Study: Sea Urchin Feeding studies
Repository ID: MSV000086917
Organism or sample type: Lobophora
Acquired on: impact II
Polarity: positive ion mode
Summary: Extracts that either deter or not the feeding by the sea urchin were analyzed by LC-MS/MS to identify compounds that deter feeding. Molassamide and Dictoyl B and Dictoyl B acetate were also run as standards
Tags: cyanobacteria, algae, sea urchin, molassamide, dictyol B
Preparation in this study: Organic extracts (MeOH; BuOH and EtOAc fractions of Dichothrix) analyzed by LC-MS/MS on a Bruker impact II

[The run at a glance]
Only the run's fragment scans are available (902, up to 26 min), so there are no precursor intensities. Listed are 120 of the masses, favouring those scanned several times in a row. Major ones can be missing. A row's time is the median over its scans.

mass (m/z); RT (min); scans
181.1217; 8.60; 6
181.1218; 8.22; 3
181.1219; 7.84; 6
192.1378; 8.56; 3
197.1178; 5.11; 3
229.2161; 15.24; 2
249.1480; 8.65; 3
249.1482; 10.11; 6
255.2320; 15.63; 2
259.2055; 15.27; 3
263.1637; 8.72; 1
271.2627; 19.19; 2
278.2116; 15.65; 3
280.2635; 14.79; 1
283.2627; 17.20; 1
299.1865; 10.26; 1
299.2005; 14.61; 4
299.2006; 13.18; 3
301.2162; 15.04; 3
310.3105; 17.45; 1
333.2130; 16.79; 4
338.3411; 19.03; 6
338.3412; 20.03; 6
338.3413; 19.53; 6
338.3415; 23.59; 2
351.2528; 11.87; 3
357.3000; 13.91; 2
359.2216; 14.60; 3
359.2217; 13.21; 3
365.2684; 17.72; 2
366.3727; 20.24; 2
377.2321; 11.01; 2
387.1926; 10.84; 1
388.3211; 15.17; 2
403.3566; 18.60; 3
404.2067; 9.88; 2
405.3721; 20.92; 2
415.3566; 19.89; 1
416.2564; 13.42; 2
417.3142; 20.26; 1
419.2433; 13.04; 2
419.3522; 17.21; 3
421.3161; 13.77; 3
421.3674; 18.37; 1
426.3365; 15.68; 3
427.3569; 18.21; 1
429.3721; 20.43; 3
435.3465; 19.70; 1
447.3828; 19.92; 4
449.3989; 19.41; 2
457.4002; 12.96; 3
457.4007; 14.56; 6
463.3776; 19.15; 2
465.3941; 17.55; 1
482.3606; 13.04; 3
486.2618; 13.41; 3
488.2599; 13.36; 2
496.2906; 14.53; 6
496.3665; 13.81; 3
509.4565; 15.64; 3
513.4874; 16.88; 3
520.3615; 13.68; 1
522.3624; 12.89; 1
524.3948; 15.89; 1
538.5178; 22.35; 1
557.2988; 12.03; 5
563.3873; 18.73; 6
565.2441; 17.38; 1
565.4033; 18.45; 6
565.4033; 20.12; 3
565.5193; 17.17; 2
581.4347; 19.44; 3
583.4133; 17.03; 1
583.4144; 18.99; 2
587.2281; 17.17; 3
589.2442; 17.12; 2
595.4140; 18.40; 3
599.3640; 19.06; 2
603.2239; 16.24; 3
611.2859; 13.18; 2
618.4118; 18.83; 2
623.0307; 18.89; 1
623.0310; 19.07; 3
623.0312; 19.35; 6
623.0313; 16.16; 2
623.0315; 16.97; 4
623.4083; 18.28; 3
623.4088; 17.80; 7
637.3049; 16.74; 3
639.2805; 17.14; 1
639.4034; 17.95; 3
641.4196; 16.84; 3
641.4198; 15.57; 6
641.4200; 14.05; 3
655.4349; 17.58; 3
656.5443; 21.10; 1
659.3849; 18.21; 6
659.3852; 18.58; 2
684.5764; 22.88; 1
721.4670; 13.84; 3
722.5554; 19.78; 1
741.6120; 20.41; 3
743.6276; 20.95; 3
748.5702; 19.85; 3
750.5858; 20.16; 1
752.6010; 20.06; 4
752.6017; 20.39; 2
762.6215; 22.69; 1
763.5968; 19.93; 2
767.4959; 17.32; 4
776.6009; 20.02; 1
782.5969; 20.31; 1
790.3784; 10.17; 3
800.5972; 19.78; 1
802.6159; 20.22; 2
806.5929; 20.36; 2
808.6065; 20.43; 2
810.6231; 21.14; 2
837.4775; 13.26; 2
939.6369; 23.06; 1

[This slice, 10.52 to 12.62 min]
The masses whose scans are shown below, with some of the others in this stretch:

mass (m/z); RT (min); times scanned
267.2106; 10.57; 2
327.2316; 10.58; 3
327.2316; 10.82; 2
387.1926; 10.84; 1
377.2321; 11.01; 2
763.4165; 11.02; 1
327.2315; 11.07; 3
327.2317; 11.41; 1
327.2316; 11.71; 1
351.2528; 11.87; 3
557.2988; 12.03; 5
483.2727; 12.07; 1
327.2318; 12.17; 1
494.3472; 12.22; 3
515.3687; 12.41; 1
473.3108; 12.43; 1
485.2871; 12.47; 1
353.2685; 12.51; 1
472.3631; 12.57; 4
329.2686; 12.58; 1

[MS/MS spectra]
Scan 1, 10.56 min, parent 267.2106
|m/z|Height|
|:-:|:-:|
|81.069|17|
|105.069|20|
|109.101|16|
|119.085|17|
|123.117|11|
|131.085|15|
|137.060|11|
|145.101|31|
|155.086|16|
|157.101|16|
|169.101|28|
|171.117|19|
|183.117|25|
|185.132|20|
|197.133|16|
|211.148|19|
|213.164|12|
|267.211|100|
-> The ion is C20H27+. (p = 1.00).
Peak assignments: 267.211 = C20H27+ (precursor); 213.164 = C16H21+ loss of C4H6; 211.148 = C16H19+ loss of C4H8; 197.133 = C15H17+ loss of C5H10; 185.132 = C14H17+ loss of C6H10; 183.117 = C14H15+ loss of C6H12; 171.117 = C13H15+ loss of C7H12; 169.101 = C13H13+ loss of C7H14; 157.101 = C12H13+; 155.086 = C12H11+; 145.101 = C11H13+; 131.085 = C10H11+; 123.117 = C9H15+; 119.085 = C9H11+; 109.101 = C8H13+; 105.069 = C8H9+; 81.069 = C6H9+

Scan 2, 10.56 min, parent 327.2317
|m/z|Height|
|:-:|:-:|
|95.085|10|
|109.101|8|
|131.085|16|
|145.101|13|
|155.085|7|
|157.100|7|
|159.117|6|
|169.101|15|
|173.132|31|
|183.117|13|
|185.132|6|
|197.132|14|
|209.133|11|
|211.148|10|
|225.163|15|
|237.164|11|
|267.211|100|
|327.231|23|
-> The ion is C22H31O2+. (p = 1.00).
Peak assignments: 327.231 = C22H31O2+ (precursor); 267.211 = C20H27+ loss of C2H4O2; 237.164 = C18H21+ loss of C4H10O2; 225.163 = C17H21+; 211.148 = C16H19+; 209.133 = C16H17+; 197.132 = C15H17+; 185.132 = C14H17+; 183.117 = C14H15+; 173.132 = C13H17+; 169.101 = C13H13+; 159.117 = C12H15+; 157.100 = C12H13+; 155.085 = C12H11+; 145.101 = C11H13+; 131.085 = C10H11+; 109.101 = C8H13+; 95.085 = C7H11+

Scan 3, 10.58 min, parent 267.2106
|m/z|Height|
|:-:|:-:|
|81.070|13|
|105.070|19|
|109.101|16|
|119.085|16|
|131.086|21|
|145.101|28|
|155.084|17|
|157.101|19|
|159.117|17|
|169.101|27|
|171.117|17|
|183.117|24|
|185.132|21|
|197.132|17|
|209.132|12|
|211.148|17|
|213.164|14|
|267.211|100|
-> The ion is C20H27+. (p = 1.00).
Peak assignments: 267.211 = C20H27+ (precursor); 213.164 = C16H21+ loss of C4H6; 211.148 = C16H19+ loss of C4H8; 209.132 = C16H17+ loss of C4H10; 197.132 = C15H17+ loss of C5H10; 185.132 = C14H17+ loss of C6H10; 183.117 = C14H15+ loss of C6H12; 171.117 = C13H15+ loss of C7H12; 169.101 = C13H13+ loss of C7H14; 159.117 = C12H15+; 157.101 = C12H13+; 155.084 = C12H11+; 145.101 = C11H13+; 131.086 = C10H11+; 119.085 = C9H11+; 109.101 = C8H13+; 105.070 = C8H9+; 81.070 = C6H9+

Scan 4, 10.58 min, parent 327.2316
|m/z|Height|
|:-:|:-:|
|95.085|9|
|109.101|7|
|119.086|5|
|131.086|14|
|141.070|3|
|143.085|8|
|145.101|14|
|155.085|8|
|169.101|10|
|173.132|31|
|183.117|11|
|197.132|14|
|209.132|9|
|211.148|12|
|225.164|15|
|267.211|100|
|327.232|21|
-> The ion is C22H31O2+. (p = 1.00).
Peak assignments: 327.232 = C22H31O2+ (precursor); 267.211 = C20H27+ loss of C2H4O2; 225.164 = C17H21+; 211.148 = C16H19+; 209.132 = C16H17+; 197.132 = C15H17+; 183.117 = C14H15+; 173.132 = C13H17+; 169.101 = C13H13+; 155.085 = C12H11+; 145.101 = C11H13+; 143.085 = C11H11+; 131.086 = C10H11+; 119.086 = C9H11+; 109.101 = C8H13+; 95.085 = C7H11+

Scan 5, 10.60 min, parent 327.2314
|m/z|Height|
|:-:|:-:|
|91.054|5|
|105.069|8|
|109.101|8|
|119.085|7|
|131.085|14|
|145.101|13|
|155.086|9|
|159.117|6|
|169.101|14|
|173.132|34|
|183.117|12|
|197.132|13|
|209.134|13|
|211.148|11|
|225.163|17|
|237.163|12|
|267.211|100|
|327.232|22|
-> The ion is C22H31O2+. (p = 1.00).
Peak assignments: 327.232 = C22H31O2+ (precursor); 267.211 = C20H27+ loss of C2H4O2; 237.163 = C18H21+ loss of C4H10O2; 225.163 = C17H21+; 211.148 = C16H19+; 197.132 = C15H17+; 183.117 = C14H15+; 173.132 = C13H17+; 169.101 = C13H13+; 159.117 = C12H15+; 155.086 = C12H11+; 145.101 = C11H13+; 131.085 = C10H11+; 119.085 = C9H11+; 109.101 = C8H13+; 105.069 = C8H9+; 91.054 = C7H7+

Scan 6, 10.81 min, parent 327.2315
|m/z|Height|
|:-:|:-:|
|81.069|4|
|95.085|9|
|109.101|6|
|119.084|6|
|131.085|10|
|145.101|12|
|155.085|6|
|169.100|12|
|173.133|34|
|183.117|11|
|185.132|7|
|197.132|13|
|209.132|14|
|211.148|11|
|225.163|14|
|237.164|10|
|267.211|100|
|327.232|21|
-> The ion is C22H31O2+. (p = 1.00).
Peak assignments: 327.232 = C22H31O2+ (precursor); 267.211 = C20H27+ loss of C2H4O2; 237.164 = C18H21+ loss of C4H10O2; 225.163 = C17H21+; 211.148 = C16H19+; 209.132 = C16H17+; 197.132 = C15H17+; 185.132 = C14H17+; 183.117 = C14H15+; 173.133 = C13H17+; 169.100 = C13H13+; 155.085 = C12H11+; 145.101 = C11H13+; 131.085 = C10H11+; 109.101 = C8H13+; 95.085 = C7H11+

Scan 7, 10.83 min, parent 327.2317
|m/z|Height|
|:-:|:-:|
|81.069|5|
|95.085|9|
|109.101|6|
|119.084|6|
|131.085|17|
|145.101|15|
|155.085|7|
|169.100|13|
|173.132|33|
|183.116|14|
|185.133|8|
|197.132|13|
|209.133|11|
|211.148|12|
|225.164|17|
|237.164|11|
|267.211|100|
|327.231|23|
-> The ion is C22H31O2+. (p = 1.00).
Peak assignments: 327.231 = C22H31O2+ (precursor); 267.211 = C20H27+ loss of C2H4O2; 237.164 = C18H21+ loss of C4H10O2; 225.164 = C17H21+; 211.148 = C16H19+; 197.132 = C15H17+; 185.133 = C14H17+; 183.116 = C14H15+; 173.132 = C13H17+; 169.100 = C13H13+; 155.085 = C12H11+; 145.101 = C11H13+; 131.085 = C10H11+; 119.084 = C9H11+; 109.101 = C8H13+; 95.085 = C7H11+; 81.069 = C6H9+

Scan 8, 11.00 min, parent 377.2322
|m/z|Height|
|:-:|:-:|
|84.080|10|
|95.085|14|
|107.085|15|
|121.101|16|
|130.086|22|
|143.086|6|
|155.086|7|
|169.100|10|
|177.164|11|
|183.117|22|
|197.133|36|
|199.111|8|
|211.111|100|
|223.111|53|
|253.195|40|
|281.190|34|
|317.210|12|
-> Precursor loses C2H4O2 to 317.210. By mass alone: 143.086 C11H11+, 121.101 C9H13+, 95.085 C7H11+, 84.080 C5H10N+. No formula scored well. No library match.

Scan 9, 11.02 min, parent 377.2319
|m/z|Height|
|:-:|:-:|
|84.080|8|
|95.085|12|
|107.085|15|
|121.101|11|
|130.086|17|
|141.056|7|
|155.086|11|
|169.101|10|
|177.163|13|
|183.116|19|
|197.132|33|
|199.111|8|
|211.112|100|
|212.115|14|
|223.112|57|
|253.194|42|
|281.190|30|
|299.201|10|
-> Ion C22H33O5+, likely [M+H]+ of C22H32O5; structure open. (p = 0.88). Class: Prenol lipids.
Candidates for C22H32O5 [M+H]+, with the chance of each: 40% C=C1C(=O)C23C(O)CC4C(C)(C)CCC(OC(C)=O)C4(C)C2CCC1C3O; 6% C=C1C(=O)C23CCC1CC2C1(COC(C)=O)CCCC(C)(CO)C1CC3O; 54% other
Peak assignments: 299.201 = C20H27O2+ loss of C2H6O3; 281.190 = C20H25O+; 253.194 = C19H25+; 199.111 = C14H15O+; 197.132 = C15H17+; 183.116 = C14H15+; 177.163 = C13H21+; 169.101 = C13H13+; 155.086 = C12H11+; 121.101 = C9H13+; 107.085 = C8H11+; 95.085 = C7H11+

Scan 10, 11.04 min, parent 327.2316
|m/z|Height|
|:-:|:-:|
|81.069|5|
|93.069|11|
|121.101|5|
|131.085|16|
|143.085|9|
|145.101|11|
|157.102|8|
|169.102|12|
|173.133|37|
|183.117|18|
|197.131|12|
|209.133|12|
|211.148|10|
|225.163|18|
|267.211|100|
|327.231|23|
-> The ion is C22H31O2+. (p = 1.00).
Peak assignments: 327.231 = C22H31O2+ (precursor); 267.211 = C20H27+ loss of C2H4O2; 225.163 = C17H21+; 211.148 = C16H19+; 209.133 = C16H17+; 197.131 = C15H17+; 183.117 = C14H15+; 173.133 = C13H17+; 169.102 = C13H13+; 145.101 = C11H13+; 143.085 = C11H11+; 131.085 = C10H11+; 121.101 = C9H13+; 93.069 = C7H9+; 81.069 = C6H9+

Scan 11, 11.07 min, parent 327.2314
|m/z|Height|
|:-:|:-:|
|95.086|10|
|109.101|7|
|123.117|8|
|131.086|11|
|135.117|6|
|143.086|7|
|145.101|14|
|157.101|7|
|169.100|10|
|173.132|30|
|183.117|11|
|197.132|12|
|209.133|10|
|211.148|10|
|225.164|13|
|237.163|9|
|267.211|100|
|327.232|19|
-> The ion is C22H31O2+. (p = 1.00).
Peak assignments: 327.232 = C22H31O2+ (precursor); 267.211 = C20H27+ loss of C2H4O2; 237.163 = C18H21+ loss of C4H10O2; 225.164 = C17H21+; 211.148 = C16H19+; 197.132 = C15H17+; 183.117 = C14H15+; 173.132 = C13H17+; 169.100 = C13H13+; 157.101 = C12H13+; 145.101 = C11H13+; 143.086 = C11H11+; 135.117 = C10H15+; 131.086 = C10H11+; 123.117 = C9H15+; 109.101 = C8H13+; 95.086 = C7H11+

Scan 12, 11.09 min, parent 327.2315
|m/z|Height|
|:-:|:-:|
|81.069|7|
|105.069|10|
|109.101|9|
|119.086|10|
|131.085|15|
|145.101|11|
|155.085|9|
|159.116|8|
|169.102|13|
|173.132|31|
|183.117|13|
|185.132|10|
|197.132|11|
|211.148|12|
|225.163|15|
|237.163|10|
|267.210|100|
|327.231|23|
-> The ion is C22H31O2+. (p = 1.00).
Peak assignments: 327.231 = C22H31O2+ (precursor); 267.210 = C20H27+ loss of C2H4O2; 237.163 = C18H21+ loss of C4H10O2; 225.163 = C17H21+; 211.148 = C16H19+; 197.132 = C15H17+; 185.132 = C14H17+; 183.117 = C14H15+; 173.132 = C13H17+; 169.102 = C13H13+; 159.116 = C12H15+; 155.085 = C12H11+; 145.101 = C11H13+; 131.085 = C10H11+; 119.086 = C9H11+; 109.101 = C8H13+; 105.069 = C8H9+; 81.069 = C6H9+

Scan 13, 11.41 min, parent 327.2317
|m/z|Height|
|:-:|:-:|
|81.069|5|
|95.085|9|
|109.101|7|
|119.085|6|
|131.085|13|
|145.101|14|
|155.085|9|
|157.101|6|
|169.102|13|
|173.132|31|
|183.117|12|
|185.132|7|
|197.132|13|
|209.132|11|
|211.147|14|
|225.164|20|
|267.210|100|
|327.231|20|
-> The ion is C22H31O2+. (p = 1.00).
Peak assignments: 327.231 = C22H31O2+ (precursor); 267.210 = C20H27+ loss of C2H4O2; 225.164 = C17H21+; 211.147 = C16H19+; 209.132 = C16H17+; 197.132 = C15H17+; 185.132 = C14H17+; 183.117 = C14H15+; 173.132 = C13H17+; 169.102 = C13H13+; 157.101 = C12H13+; 155.085 = C12H11+; 145.101 = C11H13+; 131.085 = C10H11+; 119.085 = C9H11+; 109.101 = C8H13+; 95.085 = C7H11+; 81.069 = C6H9+

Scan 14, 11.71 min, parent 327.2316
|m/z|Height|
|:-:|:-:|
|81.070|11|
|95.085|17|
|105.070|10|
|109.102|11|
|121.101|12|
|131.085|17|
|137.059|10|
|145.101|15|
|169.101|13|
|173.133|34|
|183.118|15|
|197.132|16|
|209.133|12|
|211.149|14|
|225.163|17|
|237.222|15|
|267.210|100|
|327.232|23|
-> The ion is C22H31O2+. (p = 1.00).
Peak assignments: 327.232 = C22H31O2+ (precursor); 267.210 = C20H27+ loss of C2H4O2; 225.163 = C17H21+; 211.149 = C16H19+; 209.133 = C16H17+; 197.132 = C15H17+; 173.133 = C13H17+; 169.101 = C13H13+; 145.101 = C11H13+; 137.059 = C8H9O2+; 131.085 = C10H11+; 121.101 = C9H13+; 109.102 = C8H13+; 105.070 = C8H9+; 95.085 = C7H11+; 81.070 = C6H9+

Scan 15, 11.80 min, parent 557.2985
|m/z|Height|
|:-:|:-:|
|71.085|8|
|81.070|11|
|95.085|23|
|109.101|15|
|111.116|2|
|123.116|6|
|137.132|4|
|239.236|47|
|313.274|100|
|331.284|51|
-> Tentatively the lipid SQMG 16:0 (C25H48O11S, [M+H]+). (p = 0.61).
Peak assignments: 331.284 = C19H39O4+; 313.274 = C19H37O3+; 239.236 = C16H31O+; 123.116 = C9H15+; 109.101 = C8H13+; 95.085 = C7H11+; 81.070 = C6H9+; 71.085 = C5H11+

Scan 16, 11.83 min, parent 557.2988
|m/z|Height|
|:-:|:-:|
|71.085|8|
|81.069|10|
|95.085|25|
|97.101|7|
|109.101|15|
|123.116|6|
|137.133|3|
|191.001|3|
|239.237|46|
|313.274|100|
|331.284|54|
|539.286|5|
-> Tentatively the lipid SQMG 16:0 (C25H48O11S, [M+H]+). (p = 0.62).
Peak assignments: 539.286 = C25H47O10S+ loss of H2O; 331.284 = C19H39O4+; 313.274 = C19H37O3+; 239.237 = C16H31O+; 123.116 = C9H15+; 109.101 = C8H13+; 97.101 = C7H13+; 95.085 = C7H11+; 81.069 = C6H9+; 71.085 = C5H11+

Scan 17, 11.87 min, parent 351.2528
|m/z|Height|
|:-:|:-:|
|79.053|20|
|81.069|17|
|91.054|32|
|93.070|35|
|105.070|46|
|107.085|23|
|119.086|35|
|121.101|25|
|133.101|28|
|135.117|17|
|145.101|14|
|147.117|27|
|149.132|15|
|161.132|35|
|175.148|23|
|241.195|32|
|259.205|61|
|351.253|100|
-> Tentatively the lipid MG 18:4 (C21H34O4, [M+H]+). (p = 0.68).
Peak assignments: 351.253 = C21H35O4+ (precursor); 259.205 = C18H27O+ loss of C3H8O3; 241.195 = C18H25+; 175.148 = C13H19+; 161.132 = C12H17+; 149.132 = C11H17+; 147.117 = C11H15+; 145.101 = C11H13+; 135.117 = C10H15+; 133.101 = C10H13+; 121.101 = C9H13+; 119.086 = C9H11+; 107.085 = C8H11+; 105.070 = C8H9+; 93.070 = C7H9+; 91.054 = C7H7+; 81.069 = C6H9+; 79.053 = C6H7+

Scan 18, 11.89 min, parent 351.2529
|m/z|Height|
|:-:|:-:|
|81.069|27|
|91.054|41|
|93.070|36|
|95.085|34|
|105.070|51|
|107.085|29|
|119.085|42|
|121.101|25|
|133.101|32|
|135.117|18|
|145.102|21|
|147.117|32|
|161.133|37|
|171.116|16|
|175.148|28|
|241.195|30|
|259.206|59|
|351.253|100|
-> Tentatively the lipid MG 18:4 (C21H34O4, [M+H]+). (p = 0.68).
Peak assignments: 351.253 = C21H35O4+ (precursor); 259.206 = C18H27O+ loss of C3H8O3; 241.195 = C18H25+; 175.148 = C13H19+; 171.116 = C13H15+; 161.133 = C12H17+; 147.117 = C11H15+; 145.102 = C11H13+; 135.117 = C10H15+; 133.101 = C10H13+; 121.101 = C9H13+; 119.085 = C9H11+; 107.085 = C8H11+; 105.070 = C8H9+; 95.085 = C7H11+; 93.070 = C7H9+; 91.054 = C7H7+; 81.069 = C6H9+

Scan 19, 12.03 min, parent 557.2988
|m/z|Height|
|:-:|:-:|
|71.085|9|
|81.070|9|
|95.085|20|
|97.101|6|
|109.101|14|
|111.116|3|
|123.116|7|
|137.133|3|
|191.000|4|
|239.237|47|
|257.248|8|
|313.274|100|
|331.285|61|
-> Tentatively the lipid SQMG 16:0 (C25H48O11S, [M+H]+). (p = 0.63).
Peak assignments: 331.285 = C19H39O4+; 313.274 = C19H37O3+; 257.248 = C16H33O2+; 239.237 = C16H31O+; 123.116 = C9H15+; 109.101 = C8H13+; 97.101 = C7H13+; 95.085 = C7H11+; 81.070 = C6H9+; 71.085 = C5H11+

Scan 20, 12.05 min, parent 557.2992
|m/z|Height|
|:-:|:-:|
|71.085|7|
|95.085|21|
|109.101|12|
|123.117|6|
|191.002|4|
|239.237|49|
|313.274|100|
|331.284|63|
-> Tentatively the lipid SQMG 16:0 (C25H48O11S, [M+H]+). (p = 0.61).
Peak assignments: 331.284 = C19H39O4+; 313.274 = C19H37O3+; 239.237 = C16H31O+; 123.117 = C9H15+; 109.101 = C8H13+; 95.085 = C7H11+; 71.085 = C5H11+

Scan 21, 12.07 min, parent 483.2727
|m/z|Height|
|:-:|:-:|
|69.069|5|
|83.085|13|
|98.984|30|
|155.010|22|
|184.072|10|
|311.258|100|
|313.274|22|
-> Tentatively the lipid LPG 16:1 (C22H43O9P, [M+H]+). (p = 0.55).
Peak assignments: 313.274 = C19H37O3+; 311.258 = C19H35O3+; 155.010 = C3H8O5P+; 98.984 = H4O4P+; 83.085 = C6H11+; 69.069 = C5H9+

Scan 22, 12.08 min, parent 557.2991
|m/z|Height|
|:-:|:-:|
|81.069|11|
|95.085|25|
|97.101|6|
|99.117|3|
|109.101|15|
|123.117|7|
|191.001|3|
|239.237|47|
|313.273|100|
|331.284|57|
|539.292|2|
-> Tentatively the lipid SQMG 16:0 (C25H48O11S, [M+H]+). (p = 0.61).
Peak assignments: 331.284 = C19H39O4+; 313.273 = C19H37O3+; 239.237 = C16H31O+; 123.117 = C9H15+; 109.101 = C8H13+; 97.101 = C7H13+; 95.085 = C7H11+; 81.069 = C6H9+

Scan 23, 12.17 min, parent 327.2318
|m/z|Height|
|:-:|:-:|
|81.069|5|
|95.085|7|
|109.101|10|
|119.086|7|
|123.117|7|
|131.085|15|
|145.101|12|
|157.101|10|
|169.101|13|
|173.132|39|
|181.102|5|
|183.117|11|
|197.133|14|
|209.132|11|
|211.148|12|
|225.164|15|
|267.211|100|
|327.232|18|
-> The ion is C22H31O2+. (p = 1.00).
Peak assignments: 327.232 = C22H31O2+ (precursor); 267.211 = C20H27+ loss of C2H4O2; 225.164 = C17H21+; 211.148 = C16H19+; 209.132 = C16H17+; 197.133 = C15H17+; 183.117 = C14H15+; 181.102 = C14H13+; 173.132 = C13H17+; 169.101 = C13H13+; 157.101 = C12H13+; 145.101 = C11H13+; 131.085 = C10H11+; 123.117 = C9H15+; 119.086 = C9H11+; 109.101 = C8H13+; 95.085 = C7H11+

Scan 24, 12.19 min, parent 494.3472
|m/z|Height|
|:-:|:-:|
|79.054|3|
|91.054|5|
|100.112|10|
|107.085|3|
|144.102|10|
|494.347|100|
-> Ion formula probably C28H48NO6+. (p = 0.81).
Candidates for C28H47NO6 [M+H]+, with the chance of each: 18% Holantosine A, COC1CC(OC2CCC3(C)C(CCC4C3CCC35COC(C)(O)C3CCC45O)C2)OC(C)C1N; 8% CC(C)(C)OC(=O)CCCCOCCCCCOCCCCCCNC(=O)OCc1ccccc1; 74% other
Peak assignments: 494.347 = C28H48NO6+ (precursor); 144.102 = C7H14NO2+; 107.085 = C8H11+; 100.112 = C6H14N+; 91.054 = C7H7+; 79.054 = C6H7+

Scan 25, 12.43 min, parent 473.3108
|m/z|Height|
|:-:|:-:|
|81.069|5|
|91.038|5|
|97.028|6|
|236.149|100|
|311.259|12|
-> By mass alone: 97.028 C5H5O2+, 91.038 C3H7O3+. No formula scored well. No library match.

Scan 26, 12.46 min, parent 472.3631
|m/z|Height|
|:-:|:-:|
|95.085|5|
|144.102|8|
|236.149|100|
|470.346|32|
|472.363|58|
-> Ion formula probably C26H50NO6+. (p = 0.80).
Peak assignments: 472.363 = C26H50NO6+ (precursor); 236.149 = C10H22NO5+; 144.102 = C7H14NO2+; 95.085 = C7H11+

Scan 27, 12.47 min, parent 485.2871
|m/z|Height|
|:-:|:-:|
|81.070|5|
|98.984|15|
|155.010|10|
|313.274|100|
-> Tentatively the lipid LPG 16:0 (C22H45O9P, [M+H]+). (p = 0.69).
Peak assignments: 313.274 = C19H37O3+; 155.010 = C3H8O5P+; 98.984 = H4O4P+; 81.070 = C6H9+

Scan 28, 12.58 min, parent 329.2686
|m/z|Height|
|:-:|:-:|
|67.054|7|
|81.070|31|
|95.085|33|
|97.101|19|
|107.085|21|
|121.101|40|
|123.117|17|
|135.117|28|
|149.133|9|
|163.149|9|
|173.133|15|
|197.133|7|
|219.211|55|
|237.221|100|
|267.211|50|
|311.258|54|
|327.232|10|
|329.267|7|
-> Ion C19H37O4+, likely [M+H]+ of C19H36O4; structure open. (p = 0.96). Class: Glycerolipids.
Peak assignments: 329.267 = C19H37O4+ (precursor); 311.258 = C19H35O3+ loss of H2O; 237.221 = C16H29O+ loss of C3H8O3; 219.211 = C16H27+; 173.133 = C13H17+; 163.149 = C12H19+; 149.133 = C11H17+; 135.117 = C10H15+; 123.117 = C9H15+; 121.101 = C9H13+; 107.085 = C8H11+; 97.101 = C7H13+; 95.085 = C7H11+; 81.070 = C6H9+; 67.054 = C5H7+

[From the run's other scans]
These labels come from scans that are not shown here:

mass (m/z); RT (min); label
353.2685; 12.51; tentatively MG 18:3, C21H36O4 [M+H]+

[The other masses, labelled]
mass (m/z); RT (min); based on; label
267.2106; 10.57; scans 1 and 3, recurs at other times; C20H27+ (perhaps background, or a peak's tail)
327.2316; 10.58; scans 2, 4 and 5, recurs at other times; C22H31O2+ (perhaps background, or a peak's tail)
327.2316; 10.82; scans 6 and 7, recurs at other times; C22H31O2+ (perhaps background, or a peak's tail)
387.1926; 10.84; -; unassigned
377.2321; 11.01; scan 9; probably C22H32O5 [M+H]+
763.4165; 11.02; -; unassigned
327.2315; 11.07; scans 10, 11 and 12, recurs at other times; C22H31O2+ (perhaps background, or a peak's tail)
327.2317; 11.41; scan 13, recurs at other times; C22H31O2+ (perhaps background, or a peak's tail)
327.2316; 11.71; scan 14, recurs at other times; C22H31O2+ (perhaps background, or a peak's tail)
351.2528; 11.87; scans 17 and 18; tentatively MG 18:4, C21H34O4 [M+H]+
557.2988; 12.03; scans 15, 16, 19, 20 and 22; tentatively SQMG 16:0, C25H48O11S [M+H]+
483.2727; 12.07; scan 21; tentatively LPG 16:1, C22H43O9P [M+H]+
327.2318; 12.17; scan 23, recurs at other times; C22H31O2+ (perhaps background, or a peak's tail)
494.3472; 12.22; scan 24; tentatively C28H48NO6+
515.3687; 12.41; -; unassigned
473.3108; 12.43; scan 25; unassigned
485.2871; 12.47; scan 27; tentatively LPG 16:0, C22H45O9P [M+H]+
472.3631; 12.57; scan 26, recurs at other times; tentatively C26H50NO6+ (perhaps background, or a peak's tail)
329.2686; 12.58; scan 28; probably C19H36O4 [M+H]+